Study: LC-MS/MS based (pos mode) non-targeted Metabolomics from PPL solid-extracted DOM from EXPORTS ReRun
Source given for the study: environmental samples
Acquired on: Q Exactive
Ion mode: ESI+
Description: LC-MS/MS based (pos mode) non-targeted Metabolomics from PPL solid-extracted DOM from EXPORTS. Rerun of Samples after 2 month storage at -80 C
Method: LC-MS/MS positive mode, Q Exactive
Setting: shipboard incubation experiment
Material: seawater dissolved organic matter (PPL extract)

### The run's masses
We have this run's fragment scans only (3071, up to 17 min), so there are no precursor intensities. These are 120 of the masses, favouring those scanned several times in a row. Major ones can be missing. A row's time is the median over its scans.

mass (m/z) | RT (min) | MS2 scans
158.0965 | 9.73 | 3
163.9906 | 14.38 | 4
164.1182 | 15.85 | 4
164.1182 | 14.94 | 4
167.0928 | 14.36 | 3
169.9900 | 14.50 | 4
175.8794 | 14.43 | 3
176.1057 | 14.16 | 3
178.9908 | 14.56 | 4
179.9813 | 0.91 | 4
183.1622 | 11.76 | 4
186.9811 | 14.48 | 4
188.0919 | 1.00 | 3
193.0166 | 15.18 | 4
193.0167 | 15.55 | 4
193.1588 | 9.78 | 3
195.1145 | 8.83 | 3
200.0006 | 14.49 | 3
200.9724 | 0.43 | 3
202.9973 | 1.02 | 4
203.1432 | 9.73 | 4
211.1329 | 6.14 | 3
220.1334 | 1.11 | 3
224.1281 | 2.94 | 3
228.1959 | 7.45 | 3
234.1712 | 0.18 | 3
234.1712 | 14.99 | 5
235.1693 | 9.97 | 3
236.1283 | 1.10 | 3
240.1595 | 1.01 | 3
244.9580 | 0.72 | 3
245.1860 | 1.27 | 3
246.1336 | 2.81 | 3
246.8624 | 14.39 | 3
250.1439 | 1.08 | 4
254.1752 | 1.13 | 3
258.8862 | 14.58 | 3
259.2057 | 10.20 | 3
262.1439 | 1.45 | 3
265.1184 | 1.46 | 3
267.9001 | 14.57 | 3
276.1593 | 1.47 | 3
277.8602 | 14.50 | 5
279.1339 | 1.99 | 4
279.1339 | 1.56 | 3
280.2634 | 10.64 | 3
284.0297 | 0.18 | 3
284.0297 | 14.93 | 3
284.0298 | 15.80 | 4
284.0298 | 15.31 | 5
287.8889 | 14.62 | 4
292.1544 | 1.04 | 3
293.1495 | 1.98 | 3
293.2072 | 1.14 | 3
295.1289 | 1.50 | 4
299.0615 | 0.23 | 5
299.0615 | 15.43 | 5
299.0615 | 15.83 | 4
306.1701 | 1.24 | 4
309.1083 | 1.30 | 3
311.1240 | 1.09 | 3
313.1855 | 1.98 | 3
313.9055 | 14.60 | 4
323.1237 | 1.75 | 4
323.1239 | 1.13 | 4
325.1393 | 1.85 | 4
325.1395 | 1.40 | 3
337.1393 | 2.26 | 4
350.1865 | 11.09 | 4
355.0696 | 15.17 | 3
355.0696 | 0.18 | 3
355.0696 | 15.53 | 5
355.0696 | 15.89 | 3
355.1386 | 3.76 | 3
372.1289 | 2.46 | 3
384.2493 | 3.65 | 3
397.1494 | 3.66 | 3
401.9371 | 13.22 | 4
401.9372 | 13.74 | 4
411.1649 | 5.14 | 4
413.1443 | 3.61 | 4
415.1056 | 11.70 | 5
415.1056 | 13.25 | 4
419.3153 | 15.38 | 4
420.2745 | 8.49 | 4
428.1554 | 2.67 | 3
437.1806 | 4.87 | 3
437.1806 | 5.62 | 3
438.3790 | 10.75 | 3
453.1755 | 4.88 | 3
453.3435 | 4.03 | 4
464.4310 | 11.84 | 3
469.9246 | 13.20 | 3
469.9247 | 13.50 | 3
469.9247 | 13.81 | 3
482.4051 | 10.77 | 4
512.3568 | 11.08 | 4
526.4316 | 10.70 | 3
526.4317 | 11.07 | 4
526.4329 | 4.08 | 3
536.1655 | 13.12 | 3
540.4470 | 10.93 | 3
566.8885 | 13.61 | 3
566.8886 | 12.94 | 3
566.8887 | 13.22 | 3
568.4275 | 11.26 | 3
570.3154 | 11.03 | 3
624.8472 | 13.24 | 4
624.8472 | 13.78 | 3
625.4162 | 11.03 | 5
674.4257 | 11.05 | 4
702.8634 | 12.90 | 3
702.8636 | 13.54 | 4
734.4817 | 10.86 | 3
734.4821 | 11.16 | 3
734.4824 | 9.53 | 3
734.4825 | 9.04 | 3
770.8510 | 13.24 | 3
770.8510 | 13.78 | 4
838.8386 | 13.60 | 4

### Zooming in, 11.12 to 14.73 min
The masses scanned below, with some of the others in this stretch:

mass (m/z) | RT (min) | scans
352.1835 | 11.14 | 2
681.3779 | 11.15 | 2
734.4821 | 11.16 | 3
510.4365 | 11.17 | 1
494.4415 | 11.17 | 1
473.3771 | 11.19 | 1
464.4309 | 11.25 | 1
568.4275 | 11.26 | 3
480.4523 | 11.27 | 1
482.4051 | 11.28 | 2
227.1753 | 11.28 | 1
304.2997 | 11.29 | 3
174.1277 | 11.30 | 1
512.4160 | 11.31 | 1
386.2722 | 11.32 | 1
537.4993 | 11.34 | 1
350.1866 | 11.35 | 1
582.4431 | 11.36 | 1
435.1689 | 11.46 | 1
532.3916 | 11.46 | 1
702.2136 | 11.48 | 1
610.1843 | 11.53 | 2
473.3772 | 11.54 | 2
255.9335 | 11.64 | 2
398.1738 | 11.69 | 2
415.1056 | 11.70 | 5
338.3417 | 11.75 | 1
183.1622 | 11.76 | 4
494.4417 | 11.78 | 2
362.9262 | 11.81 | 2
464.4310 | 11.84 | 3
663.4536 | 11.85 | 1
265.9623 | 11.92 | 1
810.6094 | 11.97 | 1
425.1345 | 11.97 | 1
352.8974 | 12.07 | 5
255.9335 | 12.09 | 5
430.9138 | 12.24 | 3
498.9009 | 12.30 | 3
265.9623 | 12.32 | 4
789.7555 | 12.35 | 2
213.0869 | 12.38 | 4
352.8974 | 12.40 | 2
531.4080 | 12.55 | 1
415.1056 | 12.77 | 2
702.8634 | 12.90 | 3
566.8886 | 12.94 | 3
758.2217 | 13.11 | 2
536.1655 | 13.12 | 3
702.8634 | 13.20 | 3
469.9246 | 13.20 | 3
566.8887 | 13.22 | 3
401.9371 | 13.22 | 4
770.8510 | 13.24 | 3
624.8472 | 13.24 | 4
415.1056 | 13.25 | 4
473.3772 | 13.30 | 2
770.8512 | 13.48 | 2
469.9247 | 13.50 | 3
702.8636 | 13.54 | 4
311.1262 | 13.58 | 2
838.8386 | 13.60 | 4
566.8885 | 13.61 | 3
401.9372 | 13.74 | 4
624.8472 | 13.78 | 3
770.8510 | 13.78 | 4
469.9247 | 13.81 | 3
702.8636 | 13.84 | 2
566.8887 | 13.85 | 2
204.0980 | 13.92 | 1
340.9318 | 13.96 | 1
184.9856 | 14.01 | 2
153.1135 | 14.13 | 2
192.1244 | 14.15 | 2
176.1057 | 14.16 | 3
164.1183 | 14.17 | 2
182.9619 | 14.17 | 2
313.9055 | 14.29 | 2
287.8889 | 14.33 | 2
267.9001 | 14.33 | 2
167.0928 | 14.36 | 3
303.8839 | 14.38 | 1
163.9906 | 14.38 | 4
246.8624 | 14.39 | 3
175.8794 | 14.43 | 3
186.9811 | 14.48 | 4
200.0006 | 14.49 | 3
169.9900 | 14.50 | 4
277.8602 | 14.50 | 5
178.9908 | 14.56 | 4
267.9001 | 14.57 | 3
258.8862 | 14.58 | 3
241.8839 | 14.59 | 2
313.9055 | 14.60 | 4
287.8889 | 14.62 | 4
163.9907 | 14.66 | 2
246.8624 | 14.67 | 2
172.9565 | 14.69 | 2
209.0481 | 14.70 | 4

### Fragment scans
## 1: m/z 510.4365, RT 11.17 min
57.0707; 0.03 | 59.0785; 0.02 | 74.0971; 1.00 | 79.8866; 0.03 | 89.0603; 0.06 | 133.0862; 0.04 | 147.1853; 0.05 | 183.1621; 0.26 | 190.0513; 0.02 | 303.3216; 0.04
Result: Best ion formula, uncertain: C27H60NO7+. Confidence 0.76.

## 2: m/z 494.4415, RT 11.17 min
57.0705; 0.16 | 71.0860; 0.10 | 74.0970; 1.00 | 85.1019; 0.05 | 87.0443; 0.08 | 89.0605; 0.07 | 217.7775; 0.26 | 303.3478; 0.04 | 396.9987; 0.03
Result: Best ion formula, uncertain: C27H60NO6+. The call may need more than this one scan. Confidence 0.64.
Annotated peaks:
  57.0705 C4H9+
  71.0860 C5H11+
  85.1019 C6H13+
  87.0443 C4H7O2+

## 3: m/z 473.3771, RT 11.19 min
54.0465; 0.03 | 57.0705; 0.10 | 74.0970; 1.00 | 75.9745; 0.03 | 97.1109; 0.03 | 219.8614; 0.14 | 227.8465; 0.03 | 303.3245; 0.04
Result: Low-mass fragments fit 74.0970 C4H12N+, 57.0705 C4H9+. Candidate ion formulas, none certain: C26H53N2O3S+ 0.18. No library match.

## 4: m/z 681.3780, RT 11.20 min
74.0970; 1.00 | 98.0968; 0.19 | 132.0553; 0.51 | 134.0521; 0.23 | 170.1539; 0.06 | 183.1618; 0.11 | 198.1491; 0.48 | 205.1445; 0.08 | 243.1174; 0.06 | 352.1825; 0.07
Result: Low-mass fragments fit 170.1539 C10H20NO+, 98.0968 C6H12N+, 74.0970 C4H12N+. Formula: undetermined. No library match.

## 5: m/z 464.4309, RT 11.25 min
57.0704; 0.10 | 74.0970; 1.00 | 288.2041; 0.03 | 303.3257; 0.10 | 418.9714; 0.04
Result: Low-mass fragments fit 74.0970 C4H12N+, 57.0704 C4H9+. Formula: undetermined. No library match.

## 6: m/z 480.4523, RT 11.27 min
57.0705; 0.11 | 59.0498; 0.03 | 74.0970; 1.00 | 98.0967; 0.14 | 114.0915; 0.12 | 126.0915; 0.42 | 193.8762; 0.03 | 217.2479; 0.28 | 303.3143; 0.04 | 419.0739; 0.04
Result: Candidate ion formulas, none certain: C29H58N3O2+ 0.54. The first would be C29H57N3O2 as [M+H]+. Under C29H58N3O2+: assigned ions: 126.0915 C7H12NO+, 114.0915 C6H12NO+, 98.0967 C6H12N+, 74.0970 C4H12N+, 57.0705 C4H9+. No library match.

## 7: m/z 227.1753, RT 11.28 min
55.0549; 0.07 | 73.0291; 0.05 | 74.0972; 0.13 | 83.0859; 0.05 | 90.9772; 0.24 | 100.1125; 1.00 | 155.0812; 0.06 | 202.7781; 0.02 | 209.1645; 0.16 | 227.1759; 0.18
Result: Likely formula C12H22N2O2 ([M+H]+, ion C12H23N2O2+). Confidence 0.83.
Annotated peaks:
  55.0549 C4H7+ (C8H16N2O2 lost)
  73.0291 C3H5O2+ (C9H18N2 lost)
  74.0972 C4H12N+ (C8H11NO2 lost)
  83.0859 C6H11+ (C6H12N2O2 lost)
  100.1125 C6H14N+ (C6H9NO2 lost)
  155.0812 C7H11N2O2+ (C5H12 lost)
  209.1645 C12H21N2O+ (H2O lost)
  227.1759 C12H23N2O2+ (precursor)
Possible structures for C12H22N2O2 [M+H]+ (probability):
  1,8-diazacyclotetradecane-2,7-dione, O=C1CCCCC(=O)NCCCCCCN1, p=0.37
  none of these, p=0.63

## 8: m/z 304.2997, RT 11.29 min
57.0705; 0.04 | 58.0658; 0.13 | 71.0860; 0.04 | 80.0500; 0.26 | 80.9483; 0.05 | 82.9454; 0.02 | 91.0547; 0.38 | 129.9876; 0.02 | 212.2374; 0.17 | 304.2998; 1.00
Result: Likely Benzododecinium, CCCCCCCCCCCC[N+](C)(C)Cc1ccccc1 or a close isomer (C21H38N, [M]+). Confidence 0.71.
Annotated peaks:
  57.0705 C4H9+
  58.0658 C3H8N+
  71.0860 C5H11+
  80.0500 C5H6N+
  91.0547 C7H7+
  212.2374 C14H30N+ (C7H8 lost)
  304.2998 C21H38N+ (precursor)

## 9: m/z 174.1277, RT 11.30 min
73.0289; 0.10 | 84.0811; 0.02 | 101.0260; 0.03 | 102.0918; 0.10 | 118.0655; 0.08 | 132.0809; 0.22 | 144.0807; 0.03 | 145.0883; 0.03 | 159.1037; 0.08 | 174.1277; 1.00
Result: [M+H]+ of C12H15N, probably 2,2,4-Trimethyl-1,2-dihydroquinoline, CC1=CC(C)(C)Nc2ccccc21. Confidence 0.76. Likely class: Quinolines and derivatives.
Annotated peaks:
  84.0811 C5H10N+ (C7H6 lost)
  118.0655 C8H8N+ (C4H8 lost)
  132.0809 C9H10N+ (C3H6 lost)
  144.0807 C10H10N+ (C2H6 lost)
  145.0883 C10H11N+•
  159.1037 C11H13N+•
  174.1277 C12H16N+ (precursor)
Possible structures for C12H15N [M+H]+ (probability):
  2,2,4-Trimethyl-1,2-dihydroquinoline, CC1=CC(C)(C)Nc2ccccc21, p=0.76
  none of these, p=0.24

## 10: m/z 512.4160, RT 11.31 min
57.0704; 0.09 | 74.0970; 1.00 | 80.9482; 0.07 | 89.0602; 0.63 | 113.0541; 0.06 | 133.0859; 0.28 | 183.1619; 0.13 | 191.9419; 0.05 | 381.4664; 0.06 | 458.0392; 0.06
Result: Best ion formula, uncertain: C26H58NO8+. Confidence 0.89. Likely class: Organooxygen compounds.
Annotated peaks:
  57.0704 C4H9+
  89.0602 C4H9O2+
  133.0859 C6H13O3+

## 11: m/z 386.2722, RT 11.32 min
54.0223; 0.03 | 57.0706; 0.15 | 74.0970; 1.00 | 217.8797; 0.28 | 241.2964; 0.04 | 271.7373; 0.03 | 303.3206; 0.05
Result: Low-mass fragments fit 74.0970 C4H12N+. Candidate ion formulas, none certain: C21H40NO3S+ 0.27. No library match.

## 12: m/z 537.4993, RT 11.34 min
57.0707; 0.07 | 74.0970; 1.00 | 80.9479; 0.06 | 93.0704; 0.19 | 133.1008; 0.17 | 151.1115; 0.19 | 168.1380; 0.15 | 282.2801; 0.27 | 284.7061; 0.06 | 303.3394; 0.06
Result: Low-mass fragments fit 93.0704 C7H9+, 74.0970 C4H12N+. Candidate ion formulas, none certain: C33H65N2O3+ 0.45. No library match.

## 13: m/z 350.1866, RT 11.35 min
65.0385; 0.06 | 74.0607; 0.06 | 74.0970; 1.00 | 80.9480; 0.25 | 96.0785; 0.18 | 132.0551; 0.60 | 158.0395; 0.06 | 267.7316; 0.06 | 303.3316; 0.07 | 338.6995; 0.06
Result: Low-mass fragments fit 74.0970 C4H12N+, 74.0607 C3H8NO+, 65.0385 C5H5+. Formula: undetermined. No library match.

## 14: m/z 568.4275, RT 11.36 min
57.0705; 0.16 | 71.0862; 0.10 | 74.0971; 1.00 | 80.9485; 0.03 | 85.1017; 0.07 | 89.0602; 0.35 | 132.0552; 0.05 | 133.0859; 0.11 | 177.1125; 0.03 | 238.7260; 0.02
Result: Low-mass fragments fit 133.0859 C6H13O3+, 89.0602 C4H9O2+, 85.1017 C6H13+, 74.0971 C4H12N+, 71.0862 C5H11+, 57.0705 C4H9+. Possible markers: 89.0602 (polyethylene glycol unit). Formula: undetermined. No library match.

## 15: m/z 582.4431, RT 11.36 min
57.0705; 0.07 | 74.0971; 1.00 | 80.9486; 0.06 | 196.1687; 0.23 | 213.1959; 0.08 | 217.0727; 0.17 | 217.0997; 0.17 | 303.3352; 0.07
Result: Low-mass fragments fit 74.0971 C4H12N+, 57.0705 C4H9+. Formula: undetermined. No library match.

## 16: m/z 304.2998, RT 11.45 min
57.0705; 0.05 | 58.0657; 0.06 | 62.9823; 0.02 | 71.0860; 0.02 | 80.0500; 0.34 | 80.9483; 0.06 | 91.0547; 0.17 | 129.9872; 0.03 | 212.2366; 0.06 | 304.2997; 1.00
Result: Likely Benzododecinium, CCCCCCCCCCCC[N+](C)(C)Cc1ccccc1 or a close isomer (C21H38N, [M]+). Confidence 0.71.
Annotated peaks:
  57.0705 C4H9+
  58.0657 C3H8N+
  71.0860 C5H11+
  80.0500 C5H6N+
  91.0547 C7H7+
  304.2997 C21H38N+ (precursor)

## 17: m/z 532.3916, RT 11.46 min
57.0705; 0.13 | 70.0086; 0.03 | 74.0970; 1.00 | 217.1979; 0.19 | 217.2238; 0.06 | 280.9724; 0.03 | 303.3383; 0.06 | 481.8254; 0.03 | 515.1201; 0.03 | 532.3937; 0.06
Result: Low-mass fragments fit 74.0970 C4H12N+, 57.0705 C4H9+. Formula: undetermined. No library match.

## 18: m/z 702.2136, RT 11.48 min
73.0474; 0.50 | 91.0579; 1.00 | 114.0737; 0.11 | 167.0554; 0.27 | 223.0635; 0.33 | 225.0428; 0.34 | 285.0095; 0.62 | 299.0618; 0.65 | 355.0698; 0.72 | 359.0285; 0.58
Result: Likely siloxane background ion. Confidence 0.95.

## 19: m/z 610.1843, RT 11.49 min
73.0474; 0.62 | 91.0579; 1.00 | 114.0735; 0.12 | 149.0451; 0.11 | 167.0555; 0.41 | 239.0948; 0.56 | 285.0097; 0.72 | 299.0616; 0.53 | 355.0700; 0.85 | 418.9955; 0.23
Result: Likely siloxane background ion. Confidence 0.95.

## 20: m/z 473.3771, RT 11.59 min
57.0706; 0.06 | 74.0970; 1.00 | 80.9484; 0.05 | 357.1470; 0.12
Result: Low-mass fragments fit 74.0970 C4H12N+. Candidate ion formulas, none certain: C26H53N2O3S+ 0.09. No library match.

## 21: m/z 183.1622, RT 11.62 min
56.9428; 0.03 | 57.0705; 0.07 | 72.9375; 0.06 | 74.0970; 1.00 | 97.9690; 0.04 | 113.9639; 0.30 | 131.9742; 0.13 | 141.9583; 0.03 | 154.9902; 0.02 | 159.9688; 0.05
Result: Low-mass fragments fit 74.0970 C4H12N+. Formula: undetermined. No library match.

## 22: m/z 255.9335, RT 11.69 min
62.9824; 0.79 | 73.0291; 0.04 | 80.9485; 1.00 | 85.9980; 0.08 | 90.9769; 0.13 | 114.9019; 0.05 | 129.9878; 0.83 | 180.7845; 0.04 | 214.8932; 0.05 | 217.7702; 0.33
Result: Likely inorganic or metal-containing ion. Confidence 0.80.

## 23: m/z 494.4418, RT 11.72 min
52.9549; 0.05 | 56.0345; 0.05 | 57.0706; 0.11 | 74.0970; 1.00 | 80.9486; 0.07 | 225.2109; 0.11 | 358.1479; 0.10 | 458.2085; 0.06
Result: Best ion formula, uncertain: C27H60NO6+. This ion alone may not settle the call. Confidence 0.65.
Annotated peaks:
  57.0706 C4H9+
  74.0970 C4H12N+

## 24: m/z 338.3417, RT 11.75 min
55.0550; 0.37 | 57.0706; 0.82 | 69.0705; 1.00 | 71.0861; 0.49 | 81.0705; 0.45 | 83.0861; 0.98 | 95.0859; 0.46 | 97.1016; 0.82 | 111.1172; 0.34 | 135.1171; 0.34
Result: Likely formula C22H43NO ([M+H]+, ion C22H44NO+). Confidence 0.93. Likely class: Fatty Acyls.
Annotated peaks:
  55.0550 C4H7+
  57.0706 C4H9+
  69.0705 C5H9+
  71.0861 C5H11+
  81.0705 C6H9+
  83.0861 C6H11+
  95.0859 C7H11+
  97.1016 C7H13+
  111.1172 C8H15+
  135.1171 C10H15+

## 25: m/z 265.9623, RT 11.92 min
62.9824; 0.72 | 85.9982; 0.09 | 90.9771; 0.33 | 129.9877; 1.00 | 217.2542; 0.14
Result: Likely inorganic or metal-containing ion. Confidence 0.80.

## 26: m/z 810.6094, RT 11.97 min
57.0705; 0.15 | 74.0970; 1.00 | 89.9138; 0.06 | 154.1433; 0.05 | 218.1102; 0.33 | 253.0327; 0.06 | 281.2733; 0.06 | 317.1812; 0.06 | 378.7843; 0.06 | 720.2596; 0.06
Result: Low-mass fragments fit 74.0970 C4H12N+, 57.0705 C4H9+. Formula: undetermined. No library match.

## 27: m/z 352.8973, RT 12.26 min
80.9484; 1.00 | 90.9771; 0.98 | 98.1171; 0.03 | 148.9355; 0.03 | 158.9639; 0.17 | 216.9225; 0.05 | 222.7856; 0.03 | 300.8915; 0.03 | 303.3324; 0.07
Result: Likely inorganic or metal-containing ion. Confidence 0.80.

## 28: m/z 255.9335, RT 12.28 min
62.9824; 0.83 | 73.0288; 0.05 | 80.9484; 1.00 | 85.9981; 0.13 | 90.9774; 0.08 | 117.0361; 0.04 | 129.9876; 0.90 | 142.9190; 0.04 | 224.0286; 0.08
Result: Likely inorganic or metal-containing ion. Confidence 0.80.

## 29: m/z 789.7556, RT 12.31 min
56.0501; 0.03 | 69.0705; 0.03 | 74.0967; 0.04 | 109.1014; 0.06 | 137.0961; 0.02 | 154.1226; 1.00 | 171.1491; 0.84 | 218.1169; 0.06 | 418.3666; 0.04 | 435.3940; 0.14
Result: Low-mass fragments fit 171.1491 C9H19N2O+, 154.1226 C9H16NO+, 109.1014 C8H13+. Formula: undetermined. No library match.

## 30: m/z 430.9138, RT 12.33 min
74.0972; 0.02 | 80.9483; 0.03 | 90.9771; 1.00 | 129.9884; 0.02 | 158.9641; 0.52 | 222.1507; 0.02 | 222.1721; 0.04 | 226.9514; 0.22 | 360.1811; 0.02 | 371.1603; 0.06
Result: Likely salt cluster ion. Confidence 0.84.

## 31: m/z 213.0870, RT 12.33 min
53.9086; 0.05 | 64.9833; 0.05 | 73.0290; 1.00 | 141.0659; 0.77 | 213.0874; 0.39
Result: Likely formula C9H12N2O4 ([M+H]+, ion C9H13N2O4+). Confidence 0.89.
Annotated peaks:
  73.0290 C3H5O2+ (C6H8N2O2 lost)
  141.0659 C6H9N2O2+ (C3H4O2 lost)
  213.0874 C9H13N2O4+ (precursor)

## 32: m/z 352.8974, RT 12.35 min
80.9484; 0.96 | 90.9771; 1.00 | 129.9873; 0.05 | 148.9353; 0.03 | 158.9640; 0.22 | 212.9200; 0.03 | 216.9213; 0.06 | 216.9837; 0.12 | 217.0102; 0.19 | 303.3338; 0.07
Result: Likely inorganic or metal-containing ion. Confidence 0.80.

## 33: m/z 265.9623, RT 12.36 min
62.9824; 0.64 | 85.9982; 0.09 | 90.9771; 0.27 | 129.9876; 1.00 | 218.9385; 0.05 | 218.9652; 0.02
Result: Likely inorganic or metal-containing ion. Confidence 0.80.

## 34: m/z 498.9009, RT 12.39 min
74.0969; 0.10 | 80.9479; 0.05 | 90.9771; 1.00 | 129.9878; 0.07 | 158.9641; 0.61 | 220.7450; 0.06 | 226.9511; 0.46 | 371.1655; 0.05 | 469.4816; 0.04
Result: Likely salt cluster ion. Confidence 0.96.

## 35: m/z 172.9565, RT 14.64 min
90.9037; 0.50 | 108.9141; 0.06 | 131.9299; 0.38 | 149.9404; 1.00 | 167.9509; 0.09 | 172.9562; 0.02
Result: Likely inorganic or metal-containing ion. Confidence 0.80.

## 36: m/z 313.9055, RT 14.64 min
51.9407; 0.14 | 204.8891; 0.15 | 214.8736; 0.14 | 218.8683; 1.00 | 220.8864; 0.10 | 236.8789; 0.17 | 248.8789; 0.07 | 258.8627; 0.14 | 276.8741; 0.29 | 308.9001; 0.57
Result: Likely inorganic or metal-containing ion. Confidence 0.80.

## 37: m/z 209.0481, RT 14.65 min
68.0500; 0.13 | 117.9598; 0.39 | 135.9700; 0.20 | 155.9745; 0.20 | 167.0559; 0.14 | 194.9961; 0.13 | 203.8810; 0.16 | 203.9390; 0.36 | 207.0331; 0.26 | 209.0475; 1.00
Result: Low-mass fragments fit 68.0500 C4H6N+. Formula: undetermined. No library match.

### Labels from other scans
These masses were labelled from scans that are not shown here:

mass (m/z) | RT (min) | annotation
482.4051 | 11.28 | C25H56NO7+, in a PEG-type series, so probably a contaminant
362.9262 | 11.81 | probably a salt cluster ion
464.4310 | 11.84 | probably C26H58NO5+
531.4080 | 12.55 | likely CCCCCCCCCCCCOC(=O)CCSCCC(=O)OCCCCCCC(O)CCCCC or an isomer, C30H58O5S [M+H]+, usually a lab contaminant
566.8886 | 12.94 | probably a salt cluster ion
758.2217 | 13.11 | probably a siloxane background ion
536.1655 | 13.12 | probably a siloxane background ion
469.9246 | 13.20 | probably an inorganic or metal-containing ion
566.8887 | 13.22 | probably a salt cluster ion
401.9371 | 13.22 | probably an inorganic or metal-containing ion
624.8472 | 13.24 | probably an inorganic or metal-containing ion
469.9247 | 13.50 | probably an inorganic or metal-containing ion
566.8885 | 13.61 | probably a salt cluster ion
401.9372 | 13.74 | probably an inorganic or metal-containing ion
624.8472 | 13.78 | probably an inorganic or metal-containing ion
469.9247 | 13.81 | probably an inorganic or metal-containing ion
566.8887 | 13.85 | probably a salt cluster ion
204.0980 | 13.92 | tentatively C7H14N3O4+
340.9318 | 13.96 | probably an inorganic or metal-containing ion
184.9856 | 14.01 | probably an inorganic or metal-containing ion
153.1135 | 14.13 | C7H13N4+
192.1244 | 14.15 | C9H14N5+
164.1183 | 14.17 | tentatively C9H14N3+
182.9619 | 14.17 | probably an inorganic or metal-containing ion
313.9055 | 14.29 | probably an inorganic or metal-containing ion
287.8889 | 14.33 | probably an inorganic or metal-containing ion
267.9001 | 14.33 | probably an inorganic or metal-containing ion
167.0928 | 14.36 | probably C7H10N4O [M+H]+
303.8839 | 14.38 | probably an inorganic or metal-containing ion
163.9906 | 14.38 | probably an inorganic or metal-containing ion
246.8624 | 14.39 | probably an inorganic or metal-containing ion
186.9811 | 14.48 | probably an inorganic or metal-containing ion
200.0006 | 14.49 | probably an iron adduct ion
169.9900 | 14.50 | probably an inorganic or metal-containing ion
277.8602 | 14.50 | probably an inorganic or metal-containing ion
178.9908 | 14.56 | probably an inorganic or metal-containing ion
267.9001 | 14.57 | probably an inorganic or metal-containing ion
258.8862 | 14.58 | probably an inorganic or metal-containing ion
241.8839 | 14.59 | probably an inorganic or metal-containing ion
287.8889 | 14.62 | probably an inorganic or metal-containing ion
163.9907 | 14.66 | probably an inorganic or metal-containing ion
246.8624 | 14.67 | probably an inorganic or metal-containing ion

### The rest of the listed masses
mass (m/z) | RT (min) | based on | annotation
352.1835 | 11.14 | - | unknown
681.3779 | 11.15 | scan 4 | unknown
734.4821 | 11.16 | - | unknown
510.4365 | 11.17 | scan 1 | tentatively C27H60NO7+
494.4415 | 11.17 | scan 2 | tentatively C27H60NO6+
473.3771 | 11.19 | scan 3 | unknown
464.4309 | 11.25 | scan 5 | unknown
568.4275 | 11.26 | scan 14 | unknown
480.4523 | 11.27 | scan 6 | unknown
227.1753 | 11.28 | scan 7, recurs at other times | probably C12H22N2O2 [M+H]+ (perhaps background, or a peak's tail)
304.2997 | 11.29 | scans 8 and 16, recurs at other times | likely Benzododecinium or an isomer, C21H38N [M]+, usually a lab contaminant (perhaps background, or a peak's tail)
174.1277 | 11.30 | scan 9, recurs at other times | likely 2,2,4-Trimethyl-1,2-dihydroquinoline, C12H15N [M+H]+, usually a lab contaminant (perhaps background, or a peak's tail)
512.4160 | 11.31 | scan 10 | tentatively C26H58NO8+
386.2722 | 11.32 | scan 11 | unknown
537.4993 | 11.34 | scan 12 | unknown
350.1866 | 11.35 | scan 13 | unknown
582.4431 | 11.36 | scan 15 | unknown
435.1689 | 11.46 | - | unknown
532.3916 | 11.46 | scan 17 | unknown
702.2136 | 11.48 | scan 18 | probably a siloxane background ion
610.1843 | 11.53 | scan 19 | probably a siloxane background ion
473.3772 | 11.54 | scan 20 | unknown
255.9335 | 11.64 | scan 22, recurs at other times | probably an inorganic or metal-containing ion (perhaps background, or a peak's tail)
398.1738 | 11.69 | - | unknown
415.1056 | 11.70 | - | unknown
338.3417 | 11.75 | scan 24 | probably C22H43NO [M+H]+
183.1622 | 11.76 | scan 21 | unknown
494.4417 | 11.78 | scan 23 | tentatively C27H60NO6+
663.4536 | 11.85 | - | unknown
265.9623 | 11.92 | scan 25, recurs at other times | probably an inorganic or metal-containing ion (perhaps background, or a peak's tail)
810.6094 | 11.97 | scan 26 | unknown
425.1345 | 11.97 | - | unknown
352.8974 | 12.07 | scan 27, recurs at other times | probably an inorganic or metal-containing ion (perhaps background, or a peak's tail)
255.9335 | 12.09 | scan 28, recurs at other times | probably an inorganic or metal-containing ion (perhaps background, or a peak's tail)
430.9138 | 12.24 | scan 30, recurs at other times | probably a salt cluster ion (perhaps background, or a peak's tail)
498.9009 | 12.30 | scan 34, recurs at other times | probably a salt cluster ion (perhaps background, or a peak's tail)
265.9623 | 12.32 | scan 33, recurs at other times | probably an inorganic or metal-containing ion (perhaps background, or a peak's tail)
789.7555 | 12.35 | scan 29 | unknown
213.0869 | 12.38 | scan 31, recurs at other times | probably C9H12N2O4 [M+H]+ (perhaps background, or a peak's tail)
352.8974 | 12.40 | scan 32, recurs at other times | probably an inorganic or metal-containing ion (perhaps background, or a peak's tail)
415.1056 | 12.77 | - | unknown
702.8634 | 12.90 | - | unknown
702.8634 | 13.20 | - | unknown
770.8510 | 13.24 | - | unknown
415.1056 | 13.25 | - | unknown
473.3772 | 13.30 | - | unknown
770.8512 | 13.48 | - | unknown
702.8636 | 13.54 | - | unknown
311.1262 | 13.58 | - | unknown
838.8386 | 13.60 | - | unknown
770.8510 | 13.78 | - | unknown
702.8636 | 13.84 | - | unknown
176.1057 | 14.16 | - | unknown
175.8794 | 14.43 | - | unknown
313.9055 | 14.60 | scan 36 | probably an inorganic or metal-containing ion
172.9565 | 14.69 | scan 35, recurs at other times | probably an inorganic or metal-containing ion (perhaps background, or a peak's tail)
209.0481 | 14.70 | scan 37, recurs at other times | unknown (perhaps background, or a peak's tail)